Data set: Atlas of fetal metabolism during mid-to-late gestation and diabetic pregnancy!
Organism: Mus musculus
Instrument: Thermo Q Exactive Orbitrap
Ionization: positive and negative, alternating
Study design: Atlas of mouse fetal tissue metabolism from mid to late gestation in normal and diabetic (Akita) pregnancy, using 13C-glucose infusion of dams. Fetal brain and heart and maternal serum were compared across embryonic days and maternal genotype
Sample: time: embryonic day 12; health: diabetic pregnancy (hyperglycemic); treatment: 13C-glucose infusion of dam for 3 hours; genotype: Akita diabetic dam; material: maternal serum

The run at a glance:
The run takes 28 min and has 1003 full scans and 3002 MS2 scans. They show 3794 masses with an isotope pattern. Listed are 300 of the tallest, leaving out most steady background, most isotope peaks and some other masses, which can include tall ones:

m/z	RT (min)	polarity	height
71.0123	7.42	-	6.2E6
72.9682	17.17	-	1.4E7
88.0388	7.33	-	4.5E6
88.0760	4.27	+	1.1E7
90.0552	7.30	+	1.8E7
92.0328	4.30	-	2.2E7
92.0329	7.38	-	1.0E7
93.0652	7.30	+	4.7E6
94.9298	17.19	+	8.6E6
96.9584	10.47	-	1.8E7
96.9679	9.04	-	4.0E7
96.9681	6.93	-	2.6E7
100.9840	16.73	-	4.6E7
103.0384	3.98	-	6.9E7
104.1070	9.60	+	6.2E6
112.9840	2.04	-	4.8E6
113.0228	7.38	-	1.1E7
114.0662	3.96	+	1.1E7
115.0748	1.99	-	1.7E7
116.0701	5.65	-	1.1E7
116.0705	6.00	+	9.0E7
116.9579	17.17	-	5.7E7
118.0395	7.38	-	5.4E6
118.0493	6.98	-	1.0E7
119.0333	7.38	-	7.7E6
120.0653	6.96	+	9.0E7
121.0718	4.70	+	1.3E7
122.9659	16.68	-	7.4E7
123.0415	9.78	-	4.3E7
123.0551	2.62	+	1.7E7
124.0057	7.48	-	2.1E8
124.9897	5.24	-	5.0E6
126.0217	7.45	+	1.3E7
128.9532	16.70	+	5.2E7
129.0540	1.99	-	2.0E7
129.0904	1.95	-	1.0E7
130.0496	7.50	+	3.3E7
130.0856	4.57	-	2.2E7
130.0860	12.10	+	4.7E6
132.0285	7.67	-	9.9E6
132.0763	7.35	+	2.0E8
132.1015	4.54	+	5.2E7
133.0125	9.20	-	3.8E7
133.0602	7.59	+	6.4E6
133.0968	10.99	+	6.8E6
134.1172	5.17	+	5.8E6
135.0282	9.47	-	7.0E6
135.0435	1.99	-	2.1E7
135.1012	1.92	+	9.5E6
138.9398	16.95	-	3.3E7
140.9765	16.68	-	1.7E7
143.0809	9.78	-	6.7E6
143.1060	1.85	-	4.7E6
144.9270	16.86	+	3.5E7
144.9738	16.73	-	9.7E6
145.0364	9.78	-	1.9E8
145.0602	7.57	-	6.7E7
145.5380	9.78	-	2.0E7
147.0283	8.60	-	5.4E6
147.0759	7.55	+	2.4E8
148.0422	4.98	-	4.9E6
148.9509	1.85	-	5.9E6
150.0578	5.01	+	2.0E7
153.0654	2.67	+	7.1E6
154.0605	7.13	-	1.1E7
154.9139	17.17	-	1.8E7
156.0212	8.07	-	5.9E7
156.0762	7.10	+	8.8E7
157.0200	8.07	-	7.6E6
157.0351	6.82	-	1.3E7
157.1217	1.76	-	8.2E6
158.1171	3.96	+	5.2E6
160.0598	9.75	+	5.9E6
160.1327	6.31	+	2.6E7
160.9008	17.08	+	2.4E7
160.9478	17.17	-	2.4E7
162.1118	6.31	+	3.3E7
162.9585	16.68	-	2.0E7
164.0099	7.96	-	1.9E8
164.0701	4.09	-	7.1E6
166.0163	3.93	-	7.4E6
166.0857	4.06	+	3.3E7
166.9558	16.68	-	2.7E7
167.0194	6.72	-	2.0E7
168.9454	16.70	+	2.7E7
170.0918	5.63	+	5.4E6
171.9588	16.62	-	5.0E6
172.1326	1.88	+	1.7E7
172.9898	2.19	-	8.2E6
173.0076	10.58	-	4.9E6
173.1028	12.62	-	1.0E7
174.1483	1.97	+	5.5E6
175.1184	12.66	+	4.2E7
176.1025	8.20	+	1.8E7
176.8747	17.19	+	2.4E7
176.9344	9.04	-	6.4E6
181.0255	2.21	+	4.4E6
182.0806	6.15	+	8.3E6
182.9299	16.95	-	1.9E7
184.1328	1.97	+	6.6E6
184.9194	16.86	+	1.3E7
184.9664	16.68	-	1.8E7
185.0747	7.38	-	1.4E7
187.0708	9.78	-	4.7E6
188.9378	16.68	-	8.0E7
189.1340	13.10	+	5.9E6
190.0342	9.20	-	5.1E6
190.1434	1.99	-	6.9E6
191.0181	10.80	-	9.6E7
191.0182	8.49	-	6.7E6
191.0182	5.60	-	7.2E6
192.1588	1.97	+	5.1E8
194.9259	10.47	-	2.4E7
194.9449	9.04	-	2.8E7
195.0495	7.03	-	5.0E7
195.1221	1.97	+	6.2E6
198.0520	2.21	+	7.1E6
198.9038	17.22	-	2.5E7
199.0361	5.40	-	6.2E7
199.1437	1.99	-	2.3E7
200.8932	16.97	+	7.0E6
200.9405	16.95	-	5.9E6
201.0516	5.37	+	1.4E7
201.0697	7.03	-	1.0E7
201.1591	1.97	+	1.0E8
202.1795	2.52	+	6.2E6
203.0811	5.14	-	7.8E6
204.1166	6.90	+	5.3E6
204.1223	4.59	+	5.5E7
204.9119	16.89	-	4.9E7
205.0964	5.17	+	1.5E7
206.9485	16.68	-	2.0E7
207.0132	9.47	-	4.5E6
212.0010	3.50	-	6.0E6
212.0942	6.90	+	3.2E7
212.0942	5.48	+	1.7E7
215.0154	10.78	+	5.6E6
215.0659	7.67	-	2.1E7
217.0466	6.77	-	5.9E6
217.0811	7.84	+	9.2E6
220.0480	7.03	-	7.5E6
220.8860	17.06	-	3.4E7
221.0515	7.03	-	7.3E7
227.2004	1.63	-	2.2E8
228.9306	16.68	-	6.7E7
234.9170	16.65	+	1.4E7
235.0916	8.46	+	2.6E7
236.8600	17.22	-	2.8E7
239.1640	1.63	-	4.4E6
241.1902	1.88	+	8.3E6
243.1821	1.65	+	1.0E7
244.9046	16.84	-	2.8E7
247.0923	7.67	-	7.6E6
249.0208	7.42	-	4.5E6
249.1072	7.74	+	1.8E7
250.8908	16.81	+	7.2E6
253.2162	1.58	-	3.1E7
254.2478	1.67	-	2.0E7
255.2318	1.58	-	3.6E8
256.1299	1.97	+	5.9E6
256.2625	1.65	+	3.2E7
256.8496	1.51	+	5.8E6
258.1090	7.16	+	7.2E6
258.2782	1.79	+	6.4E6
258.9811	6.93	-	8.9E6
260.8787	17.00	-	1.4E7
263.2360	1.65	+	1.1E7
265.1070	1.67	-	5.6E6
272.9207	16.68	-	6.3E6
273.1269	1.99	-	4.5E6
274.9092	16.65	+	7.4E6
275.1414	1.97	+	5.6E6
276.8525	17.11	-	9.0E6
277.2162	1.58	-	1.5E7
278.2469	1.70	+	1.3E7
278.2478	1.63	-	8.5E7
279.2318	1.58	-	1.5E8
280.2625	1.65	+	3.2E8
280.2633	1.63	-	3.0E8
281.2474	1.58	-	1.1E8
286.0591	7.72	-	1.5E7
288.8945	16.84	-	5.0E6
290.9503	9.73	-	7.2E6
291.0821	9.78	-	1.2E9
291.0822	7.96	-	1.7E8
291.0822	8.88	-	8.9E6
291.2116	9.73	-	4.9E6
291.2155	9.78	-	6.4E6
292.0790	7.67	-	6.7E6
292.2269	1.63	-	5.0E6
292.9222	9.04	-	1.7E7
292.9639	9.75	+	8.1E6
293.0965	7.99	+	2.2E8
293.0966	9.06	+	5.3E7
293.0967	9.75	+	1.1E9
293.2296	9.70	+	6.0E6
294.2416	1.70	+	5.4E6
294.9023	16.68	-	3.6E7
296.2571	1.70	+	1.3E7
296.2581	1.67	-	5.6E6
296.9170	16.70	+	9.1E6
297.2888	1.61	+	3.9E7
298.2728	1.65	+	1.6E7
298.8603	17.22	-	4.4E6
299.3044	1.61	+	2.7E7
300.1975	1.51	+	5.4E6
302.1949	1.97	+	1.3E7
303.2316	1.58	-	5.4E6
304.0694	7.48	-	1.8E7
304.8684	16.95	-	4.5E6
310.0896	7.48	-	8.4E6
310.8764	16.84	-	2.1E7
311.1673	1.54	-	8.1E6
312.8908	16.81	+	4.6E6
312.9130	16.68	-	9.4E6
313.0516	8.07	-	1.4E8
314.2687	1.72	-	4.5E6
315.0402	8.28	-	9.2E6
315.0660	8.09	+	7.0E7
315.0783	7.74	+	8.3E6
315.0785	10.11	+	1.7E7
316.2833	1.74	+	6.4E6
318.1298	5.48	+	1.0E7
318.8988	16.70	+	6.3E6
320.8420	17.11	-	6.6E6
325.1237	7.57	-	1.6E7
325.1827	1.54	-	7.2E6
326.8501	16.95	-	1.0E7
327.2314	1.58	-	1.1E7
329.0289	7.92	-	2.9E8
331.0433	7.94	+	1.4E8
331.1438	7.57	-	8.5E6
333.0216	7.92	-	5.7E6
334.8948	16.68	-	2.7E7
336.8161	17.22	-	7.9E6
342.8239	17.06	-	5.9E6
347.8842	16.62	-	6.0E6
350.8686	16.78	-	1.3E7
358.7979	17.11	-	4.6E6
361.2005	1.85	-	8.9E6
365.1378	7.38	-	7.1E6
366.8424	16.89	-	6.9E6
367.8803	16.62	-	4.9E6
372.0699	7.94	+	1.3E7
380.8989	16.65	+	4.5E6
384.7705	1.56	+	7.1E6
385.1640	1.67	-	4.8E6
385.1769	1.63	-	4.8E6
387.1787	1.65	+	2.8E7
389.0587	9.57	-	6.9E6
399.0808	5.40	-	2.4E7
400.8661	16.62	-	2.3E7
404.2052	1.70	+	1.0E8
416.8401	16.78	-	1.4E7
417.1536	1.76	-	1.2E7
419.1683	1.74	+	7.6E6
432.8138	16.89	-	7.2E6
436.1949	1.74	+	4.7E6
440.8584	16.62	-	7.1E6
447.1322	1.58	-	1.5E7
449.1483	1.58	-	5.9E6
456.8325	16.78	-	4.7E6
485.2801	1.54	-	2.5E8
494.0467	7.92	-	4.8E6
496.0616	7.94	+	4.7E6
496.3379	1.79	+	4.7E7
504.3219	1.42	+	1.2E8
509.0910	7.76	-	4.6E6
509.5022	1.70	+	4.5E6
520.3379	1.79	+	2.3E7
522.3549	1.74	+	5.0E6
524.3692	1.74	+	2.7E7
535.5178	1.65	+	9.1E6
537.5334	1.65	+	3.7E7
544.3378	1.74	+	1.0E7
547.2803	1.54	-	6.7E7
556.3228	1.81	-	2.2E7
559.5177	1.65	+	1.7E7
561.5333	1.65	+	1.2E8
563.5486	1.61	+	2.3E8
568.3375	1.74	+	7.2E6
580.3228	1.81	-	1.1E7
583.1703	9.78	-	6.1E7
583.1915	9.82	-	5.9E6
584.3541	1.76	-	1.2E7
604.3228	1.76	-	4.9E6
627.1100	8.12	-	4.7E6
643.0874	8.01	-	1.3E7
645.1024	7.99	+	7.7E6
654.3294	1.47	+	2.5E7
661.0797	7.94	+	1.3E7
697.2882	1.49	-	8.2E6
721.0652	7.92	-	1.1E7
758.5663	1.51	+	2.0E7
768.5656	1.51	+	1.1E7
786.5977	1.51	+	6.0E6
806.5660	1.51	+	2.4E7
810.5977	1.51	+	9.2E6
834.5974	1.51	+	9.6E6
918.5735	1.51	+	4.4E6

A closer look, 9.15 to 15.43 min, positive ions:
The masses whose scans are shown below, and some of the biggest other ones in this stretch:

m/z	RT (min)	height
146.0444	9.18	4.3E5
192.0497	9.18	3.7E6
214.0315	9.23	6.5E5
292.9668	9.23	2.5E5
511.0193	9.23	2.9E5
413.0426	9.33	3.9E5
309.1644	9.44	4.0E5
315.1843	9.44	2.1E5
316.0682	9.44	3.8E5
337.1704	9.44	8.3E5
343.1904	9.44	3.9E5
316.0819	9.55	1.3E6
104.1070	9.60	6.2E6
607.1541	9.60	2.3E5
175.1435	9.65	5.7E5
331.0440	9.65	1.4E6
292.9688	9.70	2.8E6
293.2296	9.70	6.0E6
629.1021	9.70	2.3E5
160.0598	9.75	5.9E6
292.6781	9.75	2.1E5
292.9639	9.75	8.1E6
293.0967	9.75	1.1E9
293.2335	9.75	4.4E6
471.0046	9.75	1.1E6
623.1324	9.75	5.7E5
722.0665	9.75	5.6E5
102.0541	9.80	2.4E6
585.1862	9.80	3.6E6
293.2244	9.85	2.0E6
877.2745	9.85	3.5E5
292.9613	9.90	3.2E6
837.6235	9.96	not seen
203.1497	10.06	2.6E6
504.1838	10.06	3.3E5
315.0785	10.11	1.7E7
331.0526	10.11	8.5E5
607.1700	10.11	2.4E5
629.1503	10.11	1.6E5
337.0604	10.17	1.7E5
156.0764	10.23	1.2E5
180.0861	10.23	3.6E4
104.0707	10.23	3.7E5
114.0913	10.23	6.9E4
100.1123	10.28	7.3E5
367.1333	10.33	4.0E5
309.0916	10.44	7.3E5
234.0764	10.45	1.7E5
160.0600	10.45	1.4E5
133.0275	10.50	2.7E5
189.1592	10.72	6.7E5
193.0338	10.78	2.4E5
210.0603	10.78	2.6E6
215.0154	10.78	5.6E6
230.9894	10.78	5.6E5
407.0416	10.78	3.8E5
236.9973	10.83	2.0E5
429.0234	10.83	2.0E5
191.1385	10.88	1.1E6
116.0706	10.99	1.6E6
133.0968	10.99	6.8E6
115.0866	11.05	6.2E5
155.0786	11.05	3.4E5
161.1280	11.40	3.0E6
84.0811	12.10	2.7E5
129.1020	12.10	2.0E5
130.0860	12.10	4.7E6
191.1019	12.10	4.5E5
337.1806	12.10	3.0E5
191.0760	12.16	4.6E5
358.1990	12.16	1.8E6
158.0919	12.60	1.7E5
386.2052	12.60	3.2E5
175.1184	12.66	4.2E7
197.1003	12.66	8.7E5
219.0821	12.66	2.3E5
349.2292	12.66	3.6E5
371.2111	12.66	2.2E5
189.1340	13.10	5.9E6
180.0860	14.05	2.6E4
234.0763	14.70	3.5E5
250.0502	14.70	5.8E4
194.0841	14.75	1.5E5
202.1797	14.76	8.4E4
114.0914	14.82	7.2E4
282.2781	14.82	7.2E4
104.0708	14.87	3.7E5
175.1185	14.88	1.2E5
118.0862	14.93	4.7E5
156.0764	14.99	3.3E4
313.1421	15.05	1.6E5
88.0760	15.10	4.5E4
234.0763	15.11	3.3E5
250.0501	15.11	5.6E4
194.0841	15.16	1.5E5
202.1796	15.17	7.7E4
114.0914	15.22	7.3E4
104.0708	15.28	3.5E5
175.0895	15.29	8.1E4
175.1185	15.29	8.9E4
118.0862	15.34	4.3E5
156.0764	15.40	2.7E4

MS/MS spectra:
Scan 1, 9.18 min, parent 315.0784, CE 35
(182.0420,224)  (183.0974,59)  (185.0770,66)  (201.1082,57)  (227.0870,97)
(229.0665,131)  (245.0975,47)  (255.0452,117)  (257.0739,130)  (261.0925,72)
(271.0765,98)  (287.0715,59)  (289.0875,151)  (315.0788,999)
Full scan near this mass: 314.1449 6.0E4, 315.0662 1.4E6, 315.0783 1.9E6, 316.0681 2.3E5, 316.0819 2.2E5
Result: Likely EDTA, O=C(O)CN(CCN(CC(=O)O)CC(=O)O)CC(=O)O (C10H16N2O8, [M+Na]+). (p = 0.86). Likely class: Carboxylic acids and derivatives.
Ranked candidates for C10H16N2O8 [M+Na]+:
  EDTA, O=C(O)CN(CCN(CC(=O)O)CC(=O)O)CC(=O)O: 86%
  something else: 14%
Fragment ions:
  182.0420 = C6H9NNaO4+
  227.0870 = C6H15N2O7+ loss of C4HNaO
  257.0739 = C8H14N2NaO6+ loss of C2H2O2
  315.0788 = C10H16N2NaO8+ (precursor)

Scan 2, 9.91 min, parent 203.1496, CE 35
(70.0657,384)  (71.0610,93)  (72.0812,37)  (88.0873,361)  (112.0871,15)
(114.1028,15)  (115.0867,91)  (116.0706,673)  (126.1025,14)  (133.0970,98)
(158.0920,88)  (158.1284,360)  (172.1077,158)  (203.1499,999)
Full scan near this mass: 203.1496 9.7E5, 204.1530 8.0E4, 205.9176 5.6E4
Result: [M+H]+ of C8H18N4O2; best candidate, uncertain: Symmetric dimethylarginine, CN=C(NC)NCCCC(N)C(=O)O. (p = 0.53). Likely class: Carboxylic acids and derivatives.
Ranked candidates for C8H18N4O2 [M+H]+:
  Symmetric dimethylarginine, CN=C(NC)NCCCC(N)C(=O)O: 53%
  N,N-dimethylarginine, [H]N=C(NCCCC(N)C(=O)O)N(C)C: 12%
  something else: 35%
Fragment ions:
  70.0657 = C4H8N+
  71.0610 = C3H7N2+
  72.0812 = C4H10N+
  88.0873 = C3H10N3+
  115.0867 = C5H11N2O+ loss of C3H8N2O
  116.0706 = C5H10NO2+ loss of C3H9N3
  133.0970 = C5H13N2O2+ loss of C3H6N2
  158.0920 = C6H12N3O2+ loss of C2H7N
  158.1284 = C7H16N3O+ loss of CH3NO
  172.1077 = C7H14N3O2+ loss of CH5N
  203.1499 = C8H19N4O2+ (precursor)

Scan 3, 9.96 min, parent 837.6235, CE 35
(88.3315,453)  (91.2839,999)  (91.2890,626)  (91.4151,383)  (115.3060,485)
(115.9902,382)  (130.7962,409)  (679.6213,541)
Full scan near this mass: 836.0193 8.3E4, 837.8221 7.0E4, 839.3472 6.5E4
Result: Tentative composition C52H85O8+. This ion alone may not settle the call. Some main peaks are unassigned, so the spectrum may be mixed.

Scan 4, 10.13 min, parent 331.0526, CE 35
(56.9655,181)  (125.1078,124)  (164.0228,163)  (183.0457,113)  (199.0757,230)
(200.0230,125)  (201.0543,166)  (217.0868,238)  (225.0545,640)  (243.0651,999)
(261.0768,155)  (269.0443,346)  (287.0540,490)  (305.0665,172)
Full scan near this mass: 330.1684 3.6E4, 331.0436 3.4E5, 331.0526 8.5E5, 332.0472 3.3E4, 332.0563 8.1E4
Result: This mass peaks at the same time as that of scan 1, and together they fit one molecule, C10H16N2O8, as [M+Na]+ there and [M+K]+ here. The ion is then C10H16KN2O8+.

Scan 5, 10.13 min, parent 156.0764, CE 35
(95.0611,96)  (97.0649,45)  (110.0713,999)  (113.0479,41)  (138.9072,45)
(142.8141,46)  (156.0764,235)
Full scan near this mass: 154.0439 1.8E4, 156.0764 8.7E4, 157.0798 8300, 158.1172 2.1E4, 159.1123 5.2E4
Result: Tentatively histidine, NC(Cc1c[nH]cn1)C(=O)O or a related isomer (C6H9N3O2, [M+H]+). (p = 0.53).
Ranked candidates for C6H9N3O2 [M+H]+:
  histidine, NC(Cc1c[nH]cn1)C(=O)O: 49%
  3-Imidazolyl-alanine, NC(Cc1ncc[nH]1)C(=O)O: 6%
  Cc1ncc(N)n1CC(=O)O (in silico): 6%
  something else: 39%
Fragment ions:
  95.0611 = C5H7N2+ loss of CH3NO2
  110.0713 = C5H8N3+ loss of CH2O2
  156.0764 = C6H10N3O2+ (precursor)

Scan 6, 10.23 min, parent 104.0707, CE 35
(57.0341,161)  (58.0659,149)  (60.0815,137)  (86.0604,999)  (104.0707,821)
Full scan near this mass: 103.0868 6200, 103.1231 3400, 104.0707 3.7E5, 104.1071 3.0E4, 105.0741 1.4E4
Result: [M+H]+ of C4H9NO2; best candidate, uncertain: 3-aminoisobutanoic acid, CC(CN)C(=O)O. (p = 0.62).
Ranked candidates for C4H9NO2 [M+H]+:
  3-aminoisobutanoic acid, CC(CN)C(=O)O: 62%
  something else: 38%
Fragment ions:
  57.0341 = C3H5O+ loss of CH5NO
  58.0659 = C3H8N+ loss of CH2O2
  60.0815 = C3H10N+ loss of CO2
  86.0604 = C4H8NO+ loss of H2O
  104.0707 = C4H10NO2+ (precursor)

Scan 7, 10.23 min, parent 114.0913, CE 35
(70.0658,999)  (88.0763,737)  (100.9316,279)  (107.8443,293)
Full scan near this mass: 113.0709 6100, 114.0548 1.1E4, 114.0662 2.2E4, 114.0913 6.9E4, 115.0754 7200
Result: Likely formula C6H11NO ([M+H]+, ion C6H12NO+). (p = 0.70).
Ranked candidates for C6H11NO [M+H]+:
  2,4,5-trimethyl-2,5-dihydro-1,3-oxazole, CC1=NC(C)OC1C: 14%
  something else: 86%
Fragment ions:
  70.0658 = C4H8N+ loss of C2H4O
  88.0763 = C4H10NO+ loss of C2H2

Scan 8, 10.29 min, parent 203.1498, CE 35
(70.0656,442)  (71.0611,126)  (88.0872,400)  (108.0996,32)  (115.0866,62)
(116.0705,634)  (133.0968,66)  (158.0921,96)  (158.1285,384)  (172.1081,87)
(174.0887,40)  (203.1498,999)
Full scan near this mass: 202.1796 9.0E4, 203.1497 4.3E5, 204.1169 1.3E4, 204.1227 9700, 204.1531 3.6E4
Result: [M+H]+ of C8H18N4O2; best candidate, uncertain: Symmetric dimethylarginine, CN=C(NC)NCCCC(N)C(=O)O. (p = 0.53).
Ranked candidates for C8H18N4O2 [M+H]+:
  Symmetric dimethylarginine, CN=C(NC)NCCCC(N)C(=O)O: 53%
  N,N-dimethylarginine, [H]N=C(NCCCC(N)C(=O)O)N(C)C: 12%
  something else: 35%
Fragment ions:
  70.0656 = C4H8N+
  71.0611 = C3H7N2+
  88.0872 = C3H10N3+
  115.0866 = C5H11N2O+ loss of C3H8N2O
  116.0705 = C5H10NO2+ loss of C3H9N3
  133.0968 = C5H13N2O2+ loss of C3H6N2
  158.0921 = C6H12N3O2+ loss of C2H7N
  158.1285 = C7H16N3O+ loss of CH3NO
  172.1081 = C7H14N3O2+ loss of CH5N
  203.1498 = C8H19N4O2+ (precursor)

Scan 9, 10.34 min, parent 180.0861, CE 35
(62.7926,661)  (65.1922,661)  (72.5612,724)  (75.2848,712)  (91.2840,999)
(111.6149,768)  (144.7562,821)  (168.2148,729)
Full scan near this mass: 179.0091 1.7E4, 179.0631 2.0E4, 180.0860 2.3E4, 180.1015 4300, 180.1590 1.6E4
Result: Tentative composition C6H14NO5+. This scan alone may not settle the call. Some main peaks are unassigned, so the spectrum may be mixed.

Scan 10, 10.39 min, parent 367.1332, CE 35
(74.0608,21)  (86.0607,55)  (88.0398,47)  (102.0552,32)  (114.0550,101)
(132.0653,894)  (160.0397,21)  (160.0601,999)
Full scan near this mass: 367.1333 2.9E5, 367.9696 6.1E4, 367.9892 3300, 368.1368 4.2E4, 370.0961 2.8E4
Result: [M+H]+ of C13H22N2O10; best candidate, uncertain: O=C(O)CN(CCN(CC(=O)O)CC(=O)OCC(O)CO)CC(=O)O. (p = 0.55).
Ranked candidates for C13H22N2O10 [M+H]+:
  O=C(O)CN(CCN(CC(=O)O)CC(=O)OCC(O)CO)CC(=O)O: 55%
  O=C(O)CN(CCOCOCCN(CC(=O)O)CC(=O)O)CC(=O)O (in silico): 5%
  something else: 40%
Fragment ions:
  86.0607 = C4H8NO+
  88.0398 = C3H6NO2+
  114.0550 = C5H8NO2+
  132.0653 = C5H10NO3+
  160.0601 = C6H10NO4+

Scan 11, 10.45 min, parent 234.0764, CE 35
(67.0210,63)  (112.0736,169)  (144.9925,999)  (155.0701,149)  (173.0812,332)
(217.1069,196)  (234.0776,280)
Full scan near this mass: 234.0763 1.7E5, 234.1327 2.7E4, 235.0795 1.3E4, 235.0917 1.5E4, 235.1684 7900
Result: [M+Na]+ of C7H17NO4S; best candidate, uncertain: C[N+](C)(CCO)CCCS(=O)(=O)[O-]. (p = 0.59). Likely class: Organic sulfonic acids and derivatives.
Ranked candidates for C7H17NO4S [M+Na]+:
  C[N+](C)(CCO)CCCS(=O)(=O)[O-]: 59%
  something else: 41%
Fragment ions:
  112.0736 = C4H11NNaO+
  144.9925 = C3H6NaO3S+ loss of C4H11NO
  234.0776 = C7H17NNaO4S+ (precursor)

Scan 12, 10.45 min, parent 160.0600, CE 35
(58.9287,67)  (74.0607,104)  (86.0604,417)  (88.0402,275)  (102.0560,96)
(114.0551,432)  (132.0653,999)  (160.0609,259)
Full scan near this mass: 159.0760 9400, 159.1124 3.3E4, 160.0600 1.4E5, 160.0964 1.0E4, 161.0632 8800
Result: Ion formula C6H10NO4+; adduct and structure open. This scan alone may not settle the call. (p = 0.96).
Fragment ions:
  74.0607 = C3H8NO+ loss of C3H2O3
  86.0604 = C4H8NO+ loss of C2H2O3
  88.0402 = C3H6NO2+ loss of C3H4O2
  102.0560 = C4H8NO2+ loss of C2H2O2
  114.0551 = C5H8NO2+ loss of CH2O2
  132.0653 = C5H10NO3+ loss of CO
  160.0609 = C6H10NO4+ (precursor)

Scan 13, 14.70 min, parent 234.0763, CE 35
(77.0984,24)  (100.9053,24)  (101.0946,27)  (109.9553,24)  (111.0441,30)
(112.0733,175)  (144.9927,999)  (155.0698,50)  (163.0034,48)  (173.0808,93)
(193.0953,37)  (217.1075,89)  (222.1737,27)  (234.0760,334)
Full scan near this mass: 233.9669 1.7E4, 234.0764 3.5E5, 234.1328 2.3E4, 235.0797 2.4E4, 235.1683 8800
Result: [M+Na]+ of C7H17NO4S; best candidate, uncertain: C[N+](C)(CCO)CCCS(=O)(=O)[O-]. (p = 0.58). Likely class: Organic sulfonic acids and derivatives.
Ranked candidates for C7H17NO4S [M+Na]+:
  C[N+](C)(CCO)CCCS(=O)(=O)[O-]: 58%
  something else: 42%
Fragment ions:
  112.0733 = C4H11NNaO+
  144.9927 = C3H6NaO3S+ loss of C4H11NO
  163.0034 = C3H8NaO4S+ loss of C4H9N
  234.0760 = C7H17NNaO4S+ (precursor)

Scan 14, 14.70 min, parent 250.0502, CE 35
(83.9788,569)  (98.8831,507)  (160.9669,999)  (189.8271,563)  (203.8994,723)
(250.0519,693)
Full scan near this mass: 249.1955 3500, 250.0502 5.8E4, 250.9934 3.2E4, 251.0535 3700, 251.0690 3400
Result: Likely inorganic or metal-containing ion. (p = 0.65)

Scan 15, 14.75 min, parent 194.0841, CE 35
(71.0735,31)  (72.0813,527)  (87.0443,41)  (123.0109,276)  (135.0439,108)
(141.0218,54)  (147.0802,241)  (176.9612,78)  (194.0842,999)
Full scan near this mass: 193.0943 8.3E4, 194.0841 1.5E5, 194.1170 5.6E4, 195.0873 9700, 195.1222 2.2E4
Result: Tentative composition C7H16NO3S+. (p = 0.77).
Fragment ions:
  72.0813 = C4H10N+
  87.0443 = C4H7O2+
  123.0109 = C3H7O3S+ loss of C4H9N
  194.0842 = C7H16NO3S+ (precursor)

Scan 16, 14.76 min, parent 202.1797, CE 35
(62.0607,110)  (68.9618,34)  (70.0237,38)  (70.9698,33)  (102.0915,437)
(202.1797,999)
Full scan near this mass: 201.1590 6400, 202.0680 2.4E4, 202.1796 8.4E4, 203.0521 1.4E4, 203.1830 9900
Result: Likely 4-Hydroxy-1-(2-hydroxyethyl)-2,2,6,6-tetramethylpiperidine, CC1(C)CC(O)CC(C)(C)N1CCO (C11H23NO2, [M+H]+). (p = 0.77).
Ranked candidates for C11H23NO2 [M+H]+:
  4-Hydroxy-1-(2-hydroxyethyl)-2,2,6,6-tetramethylpiperidine, CC1(C)CC(O)CC(C)(C)N1CCO: 77%
  something else: 23%
Fragment ions:
  62.0607 = C2H8NO+
  102.0915 = C5H12NO+
  202.1797 = C11H24NO2+ (precursor)

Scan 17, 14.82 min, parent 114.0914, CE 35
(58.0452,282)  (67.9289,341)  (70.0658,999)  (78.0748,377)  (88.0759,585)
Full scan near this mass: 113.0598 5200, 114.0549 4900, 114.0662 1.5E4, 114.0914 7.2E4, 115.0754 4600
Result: Ion formula C6H12NO+; adduct and structure open. (p = 0.94).
Ranked candidates for C6H13NO2 [M+H-H2O]+:
  4-(2-Hydroxyethyl)morpholine, OCCN1CCOCC1: 23%
  something else: 77%
Fragment ions:
  70.0658 = C4H8N+ loss of C2H4O
  88.0759 = C4H10NO+ loss of C2H2

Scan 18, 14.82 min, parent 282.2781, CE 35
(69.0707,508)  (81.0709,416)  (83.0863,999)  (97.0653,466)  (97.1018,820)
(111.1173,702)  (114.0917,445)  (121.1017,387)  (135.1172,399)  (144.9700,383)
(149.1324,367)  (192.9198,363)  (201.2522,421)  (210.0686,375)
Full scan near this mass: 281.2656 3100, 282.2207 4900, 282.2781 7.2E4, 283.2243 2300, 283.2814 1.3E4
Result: Likely formula C18H35NO ([M+H]+, ion C18H36NO+). (p = 0.72). Likely class: Fatty Acyls.
Fragment ions:
  69.0707 = C5H9+
  81.0709 = C6H9+
  83.0863 = C6H11+
  97.0653 = C6H9O+
  97.1018 = C7H13+
  111.1173 = C8H15+
  114.0917 = C6H12NO+
  121.1017 = C9H13+
  135.1172 = C10H15+
  149.1324 = C11H17+

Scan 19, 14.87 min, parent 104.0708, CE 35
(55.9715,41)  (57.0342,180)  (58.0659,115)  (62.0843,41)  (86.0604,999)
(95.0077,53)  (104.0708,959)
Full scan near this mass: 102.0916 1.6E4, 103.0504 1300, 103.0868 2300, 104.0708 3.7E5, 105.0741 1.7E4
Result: [M+H]+ of C4H9NO2; best candidate, uncertain: 3-aminoisobutanoic acid, CC(CN)C(=O)O. (p = 0.62).
Ranked candidates for C4H9NO2 [M+H]+:
  3-aminoisobutanoic acid, CC(CN)C(=O)O: 62%
  something else: 38%
Fragment ions:
  57.0342 = C3H5O+ loss of CH5NO
  58.0659 = C3H8N+ loss of CH2O2
  86.0604 = C4H8NO+ loss of H2O
  104.0708 = C4H10NO2+ (precursor)

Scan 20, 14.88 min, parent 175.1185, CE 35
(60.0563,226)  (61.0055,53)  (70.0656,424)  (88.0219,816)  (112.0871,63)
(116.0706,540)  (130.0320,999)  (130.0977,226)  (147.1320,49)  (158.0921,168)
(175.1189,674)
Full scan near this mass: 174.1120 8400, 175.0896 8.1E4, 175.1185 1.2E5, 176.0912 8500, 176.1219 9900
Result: Likely Arginine, NC(N)=NCCCC(N)C(=O)O (C6H14N4O2, [M+H]+).

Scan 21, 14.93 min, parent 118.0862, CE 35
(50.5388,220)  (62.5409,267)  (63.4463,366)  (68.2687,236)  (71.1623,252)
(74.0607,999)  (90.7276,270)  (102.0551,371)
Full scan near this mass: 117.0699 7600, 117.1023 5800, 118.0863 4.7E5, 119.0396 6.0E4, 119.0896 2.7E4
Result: Ion formula C5H12NO2+; adduct and structure open. Some main peaks are unassigned, so the spectrum may be mixed.

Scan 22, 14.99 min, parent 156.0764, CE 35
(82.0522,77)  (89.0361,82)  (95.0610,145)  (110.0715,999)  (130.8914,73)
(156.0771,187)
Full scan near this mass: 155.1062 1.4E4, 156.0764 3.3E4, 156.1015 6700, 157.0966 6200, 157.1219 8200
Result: Likely formula C6H9N3O2 ([M+H]+, ion C6H10N3O2+). (p = 0.77).
Ranked candidates for C6H9N3O2 [M+H]+:
  histidine, NC(Cc1c[nH]cn1)C(=O)O: 32%
  3-Imidazolyl-alanine, NC(Cc1ncc[nH]1)C(=O)O: 7%
  Cc1ncc(N)n1CC(=O)O (in silico): 4%
  something else: 57%
Fragment ions:
  95.0610 = C5H7N2+ loss of CH3NO2
  110.0715 = C5H8N3+ loss of CH2O2
  156.0771 = C6H10N3O2+ (precursor)

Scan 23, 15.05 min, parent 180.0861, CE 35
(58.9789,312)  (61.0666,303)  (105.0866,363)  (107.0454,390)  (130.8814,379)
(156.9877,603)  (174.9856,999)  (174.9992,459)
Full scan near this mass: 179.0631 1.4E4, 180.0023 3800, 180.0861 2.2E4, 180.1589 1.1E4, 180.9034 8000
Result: Ion formula C6H14NO5+; adduct and structure open. This scan alone may not settle the call. Some main peaks are unassigned, so the spectrum may be mixed. The spectrum may be mixed.

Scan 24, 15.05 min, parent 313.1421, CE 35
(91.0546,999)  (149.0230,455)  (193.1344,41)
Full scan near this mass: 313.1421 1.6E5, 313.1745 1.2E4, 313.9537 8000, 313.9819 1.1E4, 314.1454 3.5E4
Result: Likely Benzyl butyl phthalate, CCCCOC(=O)c1ccccc1C(=O)OCc1ccccc1 or a close isomer (C19H20O4, [M+H]+). (p = 0.86). Likely class: Benzene and substituted derivatives.
Fragment ions:
  91.0546 = C7H7+
  149.0230 = C8H5O3+

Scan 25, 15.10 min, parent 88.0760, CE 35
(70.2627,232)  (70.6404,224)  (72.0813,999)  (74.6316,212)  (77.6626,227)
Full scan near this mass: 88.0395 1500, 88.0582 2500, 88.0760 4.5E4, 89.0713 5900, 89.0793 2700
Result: Ion formula C4H10NO+; adduct and structure open. This scan alone may not settle the call.

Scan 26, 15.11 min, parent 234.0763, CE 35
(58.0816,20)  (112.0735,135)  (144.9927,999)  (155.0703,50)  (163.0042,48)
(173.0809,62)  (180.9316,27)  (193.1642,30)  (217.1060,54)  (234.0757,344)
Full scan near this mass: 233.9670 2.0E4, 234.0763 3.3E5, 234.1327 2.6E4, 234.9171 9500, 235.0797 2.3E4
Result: [M+Na]+ of C7H17NO4S; best candidate, uncertain: C[N+](C)(CCO)CCCS(=O)(=O)[O-]. (p = 0.59). Likely class: Organic sulfonic acids and derivatives.
Ranked candidates for C7H17NO4S [M+Na]+:
  C[N+](C)(CCO)CCCS(=O)(=O)[O-]: 59%
  something else: 41%
Fragment ions:
  112.0735 = C4H11NNaO+
  144.9927 = C3H6NaO3S+ loss of C4H11NO
  163.0042 = C3H8NaO4S+ loss of C4H9N
  234.0757 = C7H17NNaO4S+ (precursor)

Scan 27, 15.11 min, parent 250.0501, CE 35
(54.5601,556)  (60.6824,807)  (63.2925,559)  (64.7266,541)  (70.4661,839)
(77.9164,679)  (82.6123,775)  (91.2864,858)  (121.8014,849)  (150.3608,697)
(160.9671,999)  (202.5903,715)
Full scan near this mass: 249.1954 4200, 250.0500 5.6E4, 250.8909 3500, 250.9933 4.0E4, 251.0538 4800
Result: Ion formula C7H17KNO4S+; adduct and structure open. This ion alone may not settle the call. Some main peaks are unassigned, so the spectrum may be mixed.

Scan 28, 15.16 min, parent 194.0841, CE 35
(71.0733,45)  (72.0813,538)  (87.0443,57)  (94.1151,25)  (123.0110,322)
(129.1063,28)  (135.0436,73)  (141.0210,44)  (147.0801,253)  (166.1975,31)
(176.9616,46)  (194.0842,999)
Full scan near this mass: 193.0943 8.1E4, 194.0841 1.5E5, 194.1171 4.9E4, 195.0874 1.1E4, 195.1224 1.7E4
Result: Tentative composition C7H16NO3S+. (p = 0.77).
Fragment ions:
  72.0813 = C4H10N+
  87.0443 = C4H7O2+
  123.0110 = C3H7O3S+ loss of C4H9N
  194.0842 = C7H16NO3S+ (precursor)

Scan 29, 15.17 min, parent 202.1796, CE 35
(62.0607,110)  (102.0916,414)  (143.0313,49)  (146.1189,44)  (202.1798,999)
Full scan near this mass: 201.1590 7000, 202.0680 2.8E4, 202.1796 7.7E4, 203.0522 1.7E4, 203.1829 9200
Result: Likely 4-Hydroxy-1-(2-hydroxyethyl)-2,2,6,6-tetramethylpiperidine, CC1(C)CC(O)CC(C)(C)N1CCO (C11H23NO2, [M+H]+). (p = 0.78). Likely class: Piperidines.
Ranked candidates for C11H23NO2 [M+H]+:
  4-Hydroxy-1-(2-hydroxyethyl)-2,2,6,6-tetramethylpiperidine, CC1(C)CC(O)CC(C)(C)N1CCO: 78%
  1-(2-hydroxyethyl)-2,2,5,6-tetramethylpiperidin-4-ol, CC1C(O)CC(C)(C)N(CCO)C1C: 4%
  1-(2-hydroxyethyl)-2,2,5,5-tetramethylpiperidin-4-ol, CC1(C)CN(CCO)C(C)(C)CC1O: 4%
  something else: 14%
Fragment ions:
  62.0607 = C2H8NO+
  102.0916 = C5H12NO+
  202.1798 = C11H24NO2+ (precursor)

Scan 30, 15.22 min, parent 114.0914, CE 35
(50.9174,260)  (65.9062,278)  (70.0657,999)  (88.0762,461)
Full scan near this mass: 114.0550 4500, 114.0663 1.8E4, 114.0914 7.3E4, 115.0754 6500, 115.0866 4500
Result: Likely formula C6H11NO ([M+H]+, ion C6H12NO+). (p = 0.84).
Ranked candidates for C6H13NO2 [M+H-H2O]+:
  4-(2-Hydroxyethyl)morpholine, OCCN1CCOCC1: 16%
  something else: 84%
Fragment ions:
  70.0657 = C4H8N+ loss of C2H4O
  88.0762 = C4H10NO+ loss of C2H2

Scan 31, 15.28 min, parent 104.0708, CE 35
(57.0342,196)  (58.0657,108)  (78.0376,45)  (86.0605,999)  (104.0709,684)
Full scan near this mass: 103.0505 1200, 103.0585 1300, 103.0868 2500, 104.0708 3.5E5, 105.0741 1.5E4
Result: [M+H]+ of C4H9NO2; best candidate, uncertain: 3-aminoisobutanoic acid, CC(CN)C(=O)O. (p = 0.62).
Ranked candidates for C4H9NO2 [M+H]+:
  3-aminoisobutanoic acid, CC(CN)C(=O)O: 62%
  something else: 38%
Fragment ions:
  57.0342 = C3H5O+ loss of CH5NO
  58.0657 = C3H8N+ loss of CH2O2
  86.0605 = C4H8NO+ loss of H2O
  104.0709 = C4H10NO2+ (precursor)

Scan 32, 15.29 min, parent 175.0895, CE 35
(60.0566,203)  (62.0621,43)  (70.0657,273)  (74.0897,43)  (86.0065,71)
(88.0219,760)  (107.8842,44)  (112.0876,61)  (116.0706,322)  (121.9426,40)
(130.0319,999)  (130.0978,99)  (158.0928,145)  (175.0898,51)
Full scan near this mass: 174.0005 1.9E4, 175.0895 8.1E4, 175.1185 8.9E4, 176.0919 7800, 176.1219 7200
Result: Precursor loses C2H7N to 130.0319. Small ions: 70.0657 C4H8N+. The spectrum may be mixed.

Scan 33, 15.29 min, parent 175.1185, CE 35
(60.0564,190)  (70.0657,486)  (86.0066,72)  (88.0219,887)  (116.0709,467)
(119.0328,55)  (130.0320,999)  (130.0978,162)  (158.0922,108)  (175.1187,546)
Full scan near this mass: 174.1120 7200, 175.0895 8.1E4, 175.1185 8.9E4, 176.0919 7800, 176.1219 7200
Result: Likely Arginine, NC(N)=NCCCC(N)C(=O)O (C6H14N4O2, [M+H]+). The spectrum may be mixed.

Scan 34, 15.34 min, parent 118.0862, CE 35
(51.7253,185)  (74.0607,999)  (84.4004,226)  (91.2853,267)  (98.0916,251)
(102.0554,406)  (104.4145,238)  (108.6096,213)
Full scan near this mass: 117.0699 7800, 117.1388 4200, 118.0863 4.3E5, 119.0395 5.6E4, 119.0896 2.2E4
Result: Ion formula C5H12NO2+; adduct and structure open. (p = 1.00).
Fragment ions:
  74.0607 = C3H8NO+ loss of C2H4O
  102.0554 = C4H8NO2+ loss of CH4

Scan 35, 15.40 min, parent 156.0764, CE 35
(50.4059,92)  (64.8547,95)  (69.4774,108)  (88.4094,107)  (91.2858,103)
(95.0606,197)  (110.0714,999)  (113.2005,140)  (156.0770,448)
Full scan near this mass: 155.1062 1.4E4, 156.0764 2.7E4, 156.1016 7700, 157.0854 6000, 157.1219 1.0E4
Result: Likely histidine, NC(Cc1c[nH]cn1)C(=O)O or a close isomer (C6H9N3O2, [M+H]+). (p = 0.77). Likely class: Carboxylic acids and derivatives.
Ranked candidates for C6H9N3O2 [M+H]+:
  histidine, NC(Cc1c[nH]cn1)C(=O)O: 37%
  NC(Cc1cn2n1C2)C(=O)O: 3%
  2-amino-3-(4H-pyrazol-3-yl)propanoic acid, NC(CC1=NN=CC1)C(=O)O: 3%
  something else: 57%
Fragment ions:
  95.0606 = C5H7N2+ loss of CH3NO2
  110.0714 = C5H8N3+ loss of CH2O2
  156.0770 = C6H10N3O2+ (precursor)

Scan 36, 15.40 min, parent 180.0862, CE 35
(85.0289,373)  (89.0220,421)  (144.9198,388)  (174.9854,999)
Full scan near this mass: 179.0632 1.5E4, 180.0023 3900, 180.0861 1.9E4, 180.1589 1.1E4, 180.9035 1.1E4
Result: Tentative composition C6H14NO5+. Some main peaks are unassigned, so the spectrum may be mixed. The spectrum may be mixed.

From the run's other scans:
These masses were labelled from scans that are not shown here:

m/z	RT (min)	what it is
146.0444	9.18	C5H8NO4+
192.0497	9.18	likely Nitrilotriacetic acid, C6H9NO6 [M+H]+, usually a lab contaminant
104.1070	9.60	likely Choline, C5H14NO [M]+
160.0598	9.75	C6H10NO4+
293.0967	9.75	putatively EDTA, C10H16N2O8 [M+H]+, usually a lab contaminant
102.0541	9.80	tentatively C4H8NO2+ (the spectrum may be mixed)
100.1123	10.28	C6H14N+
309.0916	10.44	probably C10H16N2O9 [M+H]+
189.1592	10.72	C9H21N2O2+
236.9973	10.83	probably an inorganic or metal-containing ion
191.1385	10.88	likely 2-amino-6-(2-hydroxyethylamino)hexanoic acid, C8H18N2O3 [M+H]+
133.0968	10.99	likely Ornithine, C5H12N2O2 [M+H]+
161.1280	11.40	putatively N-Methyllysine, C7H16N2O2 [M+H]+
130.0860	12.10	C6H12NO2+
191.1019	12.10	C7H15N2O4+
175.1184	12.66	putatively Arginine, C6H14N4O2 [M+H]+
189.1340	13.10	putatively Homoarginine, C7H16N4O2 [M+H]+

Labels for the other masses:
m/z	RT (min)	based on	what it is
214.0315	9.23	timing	probably [M+Na]+ of the molecule that gives 192.0497 (likely Nitrilotriacetic acid), usually a lab contaminant
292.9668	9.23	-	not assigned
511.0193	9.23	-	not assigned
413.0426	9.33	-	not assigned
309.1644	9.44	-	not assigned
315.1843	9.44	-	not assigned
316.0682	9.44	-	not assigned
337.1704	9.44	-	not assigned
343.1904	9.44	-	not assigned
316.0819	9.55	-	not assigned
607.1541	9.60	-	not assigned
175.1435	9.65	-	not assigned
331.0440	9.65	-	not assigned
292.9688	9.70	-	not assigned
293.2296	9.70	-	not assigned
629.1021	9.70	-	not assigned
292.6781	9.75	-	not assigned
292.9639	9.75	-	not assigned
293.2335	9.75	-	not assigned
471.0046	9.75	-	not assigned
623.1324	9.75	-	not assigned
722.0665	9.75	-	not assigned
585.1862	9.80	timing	probably [2M+H]+ of the molecule that gives 293.0967 (putatively EDTA), usually a lab contaminant
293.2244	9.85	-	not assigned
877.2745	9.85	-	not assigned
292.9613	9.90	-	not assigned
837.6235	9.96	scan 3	tentatively C52H85O8+ (the spectrum may be mixed) (not in the survey scan, so doubtful)
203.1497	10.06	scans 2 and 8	tentatively Symmetric dimethylarginine, C8H18N4O2 [M+H]+
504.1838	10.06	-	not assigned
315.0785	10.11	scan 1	likely EDTA, C10H16N2O8 [M+Na]+, usually a lab contaminant
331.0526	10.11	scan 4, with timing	probably [M+K]+ of the molecule that gives 315.0785 (likely EDTA), usually a lab contaminant
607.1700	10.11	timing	probably [2M+Na]+ of the molecule that gives 315.0785 (likely EDTA), usually a lab contaminant
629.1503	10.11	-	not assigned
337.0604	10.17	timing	probably [M+2Na-H]+ of the molecule that gives 315.0785 (likely EDTA), usually a lab contaminant
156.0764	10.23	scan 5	tentatively histidine or an isomer, C6H9N3O2 [M+H]+
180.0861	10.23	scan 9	tentatively C6H14NO5+ (the spectrum may be mixed)
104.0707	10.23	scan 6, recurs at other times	tentatively 3-aminoisobutanoic acid, C4H9NO2 [M+H]+ (perhaps background, or a peak's tail)
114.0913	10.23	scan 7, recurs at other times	probably C6H11NO [M+H]+ (perhaps background, or a peak's tail)
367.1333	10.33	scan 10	tentatively O=C(O)CN(CCN(CC(=O)O)CC(=O)OCC(O)CO)CC(=O)O, C13H22N2O10 [M+H]+
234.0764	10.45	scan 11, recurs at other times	tentatively C[N+](C)(CCO)CCCS(=O)(=O)[O-], C7H17NO4S [M+Na]+, usually a lab contaminant (perhaps background, or a peak's tail)
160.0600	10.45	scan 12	probably C6H10NO4+
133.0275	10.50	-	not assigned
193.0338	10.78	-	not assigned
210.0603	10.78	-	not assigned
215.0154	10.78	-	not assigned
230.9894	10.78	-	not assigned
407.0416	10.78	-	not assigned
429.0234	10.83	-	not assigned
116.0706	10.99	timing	probably [M+H-NH3]+ of the molecule that gives 133.0968 (likely Ornithine)
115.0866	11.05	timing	probably [M+H-H2O]+ of the molecule that gives 133.0968 (likely Ornithine)
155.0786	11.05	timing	probably [M+Na]+ of the molecule that gives 133.0968 (likely Ornithine)
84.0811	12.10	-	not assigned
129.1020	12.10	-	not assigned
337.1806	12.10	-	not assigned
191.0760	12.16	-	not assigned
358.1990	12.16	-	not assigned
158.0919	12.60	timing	probably [M+H-NH3]+ of the molecule that gives 175.1184 (putatively Arginine)
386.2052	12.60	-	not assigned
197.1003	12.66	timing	probably [M+Na]+ of the molecule that gives 175.1184 (putatively Arginine)
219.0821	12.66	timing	probably [M+2Na-H]+ of the molecule that gives 175.1184 (putatively Arginine)
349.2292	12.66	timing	probably [2M+H]+ of the molecule that gives 175.1184 (putatively Arginine)
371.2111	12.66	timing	probably [2M+Na]+ of the molecule that gives 175.1184 (putatively Arginine)
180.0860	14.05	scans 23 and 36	probably C6H14NO5+ (the spectrum may be mixed)
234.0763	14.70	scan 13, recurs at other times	tentatively C[N+](C)(CCO)CCCS(=O)(=O)[O-], C7H17NO4S [M+Na]+, usually a lab contaminant (perhaps background, or a peak's tail)
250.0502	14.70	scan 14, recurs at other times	probably an inorganic or metal-containing ion (perhaps background, or a peak's tail)
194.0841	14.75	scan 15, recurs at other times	tentatively C7H16NO3S+ (perhaps background, or a peak's tail)
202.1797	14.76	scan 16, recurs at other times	likely 4-Hydroxy-1-(2-hydroxyethyl)-2,2,6,6-tetramethylpiperidine, C11H23NO2 [M+H]+, usually a lab contaminant (perhaps background, or a peak's tail)
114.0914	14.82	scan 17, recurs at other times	C6H12NO+ (perhaps background, or a peak's tail)
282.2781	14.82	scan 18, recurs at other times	probably C18H35NO [M+H]+ (perhaps background, or a peak's tail)
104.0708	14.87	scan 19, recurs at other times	tentatively 3-aminoisobutanoic acid, C4H9NO2 [M+H]+ (perhaps background, or a peak's tail)
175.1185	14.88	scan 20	likely Arginine, C6H14N4O2 [M+H]+
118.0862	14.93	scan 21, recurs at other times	probably C5H12NO2+ (the spectrum may be mixed) (perhaps background, or a peak's tail)
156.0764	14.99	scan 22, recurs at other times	probably C6H9N3O2 [M+H]+ (perhaps background, or a peak's tail)
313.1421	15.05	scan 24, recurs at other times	likely Benzyl butyl phthalate or an isomer, C19H20O4 [M+H]+, usually a lab contaminant (perhaps background, or a peak's tail)
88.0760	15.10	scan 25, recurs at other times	probably C4H10NO+ (perhaps background, or a peak's tail)
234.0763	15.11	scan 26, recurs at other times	tentatively C[N+](C)(CCO)CCCS(=O)(=O)[O-], C7H17NO4S [M+Na]+, usually a lab contaminant (perhaps background, or a peak's tail)
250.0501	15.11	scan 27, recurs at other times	probably C7H17KNO4S+ (the spectrum may be mixed) (perhaps background, or a peak's tail)
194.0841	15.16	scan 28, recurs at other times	tentatively C7H16NO3S+ (perhaps background, or a peak's tail)
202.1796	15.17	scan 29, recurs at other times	likely 4-Hydroxy-1-(2-hydroxyethyl)-2,2,6,6-tetramethylpiperidine, C11H23NO2 [M+H]+, usually a lab contaminant (perhaps background, or a peak's tail)
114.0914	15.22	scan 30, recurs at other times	probably C6H11NO [M+H]+ (perhaps background, or a peak's tail)
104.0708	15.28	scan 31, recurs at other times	tentatively 3-aminoisobutanoic acid, C4H9NO2 [M+H]+ (perhaps background, or a peak's tail)
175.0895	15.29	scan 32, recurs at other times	not assigned (perhaps background, or a peak's tail)
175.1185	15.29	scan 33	likely Arginine, C6H14N4O2 [M+H]+ (the spectrum may be mixed)
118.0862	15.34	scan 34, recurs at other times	C5H12NO2+ (perhaps background, or a peak's tail)
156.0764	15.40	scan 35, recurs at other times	likely histidine or an isomer, C6H9N3O2 [M+H]+ (perhaps background, or a peak's tail)

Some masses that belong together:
- At 9.18 min, 2 masses probably come from one molecule, likely Nitrilotriacetic acid (C6H9NO6), usually a lab contaminant: 192.0497 [M+H]+ and 214.0315 [M+Na]+.
- At 9.75 min, 2 masses probably come from one molecule, putatively EDTA (C10H16N2O8), usually a lab contaminant: 293.0967 [M+H]+ and 585.1862 [2M+H]+.
- At 10.11 min, 4 masses probably come from one molecule, likely EDTA (C10H16N2O8), usually a lab contaminant: 315.0785 [M+Na]+, 331.0526 [M+K]+, 337.0604 [M+2Na-H]+ and 607.1700 [2M+Na]+.
- At 10.99 min, 4 masses probably come from one molecule, likely Ornithine (C5H12N2O2): 133.0968 [M+H]+, 155.0786 [M+Na]+, 115.0866 [M+H-H2O]+ and 116.0706 [M+H-NH3]+.
- At 12.66 min, 6 masses probably come from one molecule, putatively Arginine (C6H14N4O2): 175.1184 [M+H]+, 197.1003 [M+Na]+, 219.0821 [M+2Na-H]+, 349.2292 [2M+H]+, 371.2111 [2M+Na]+ and 158.0919 [M+H-NH3]+.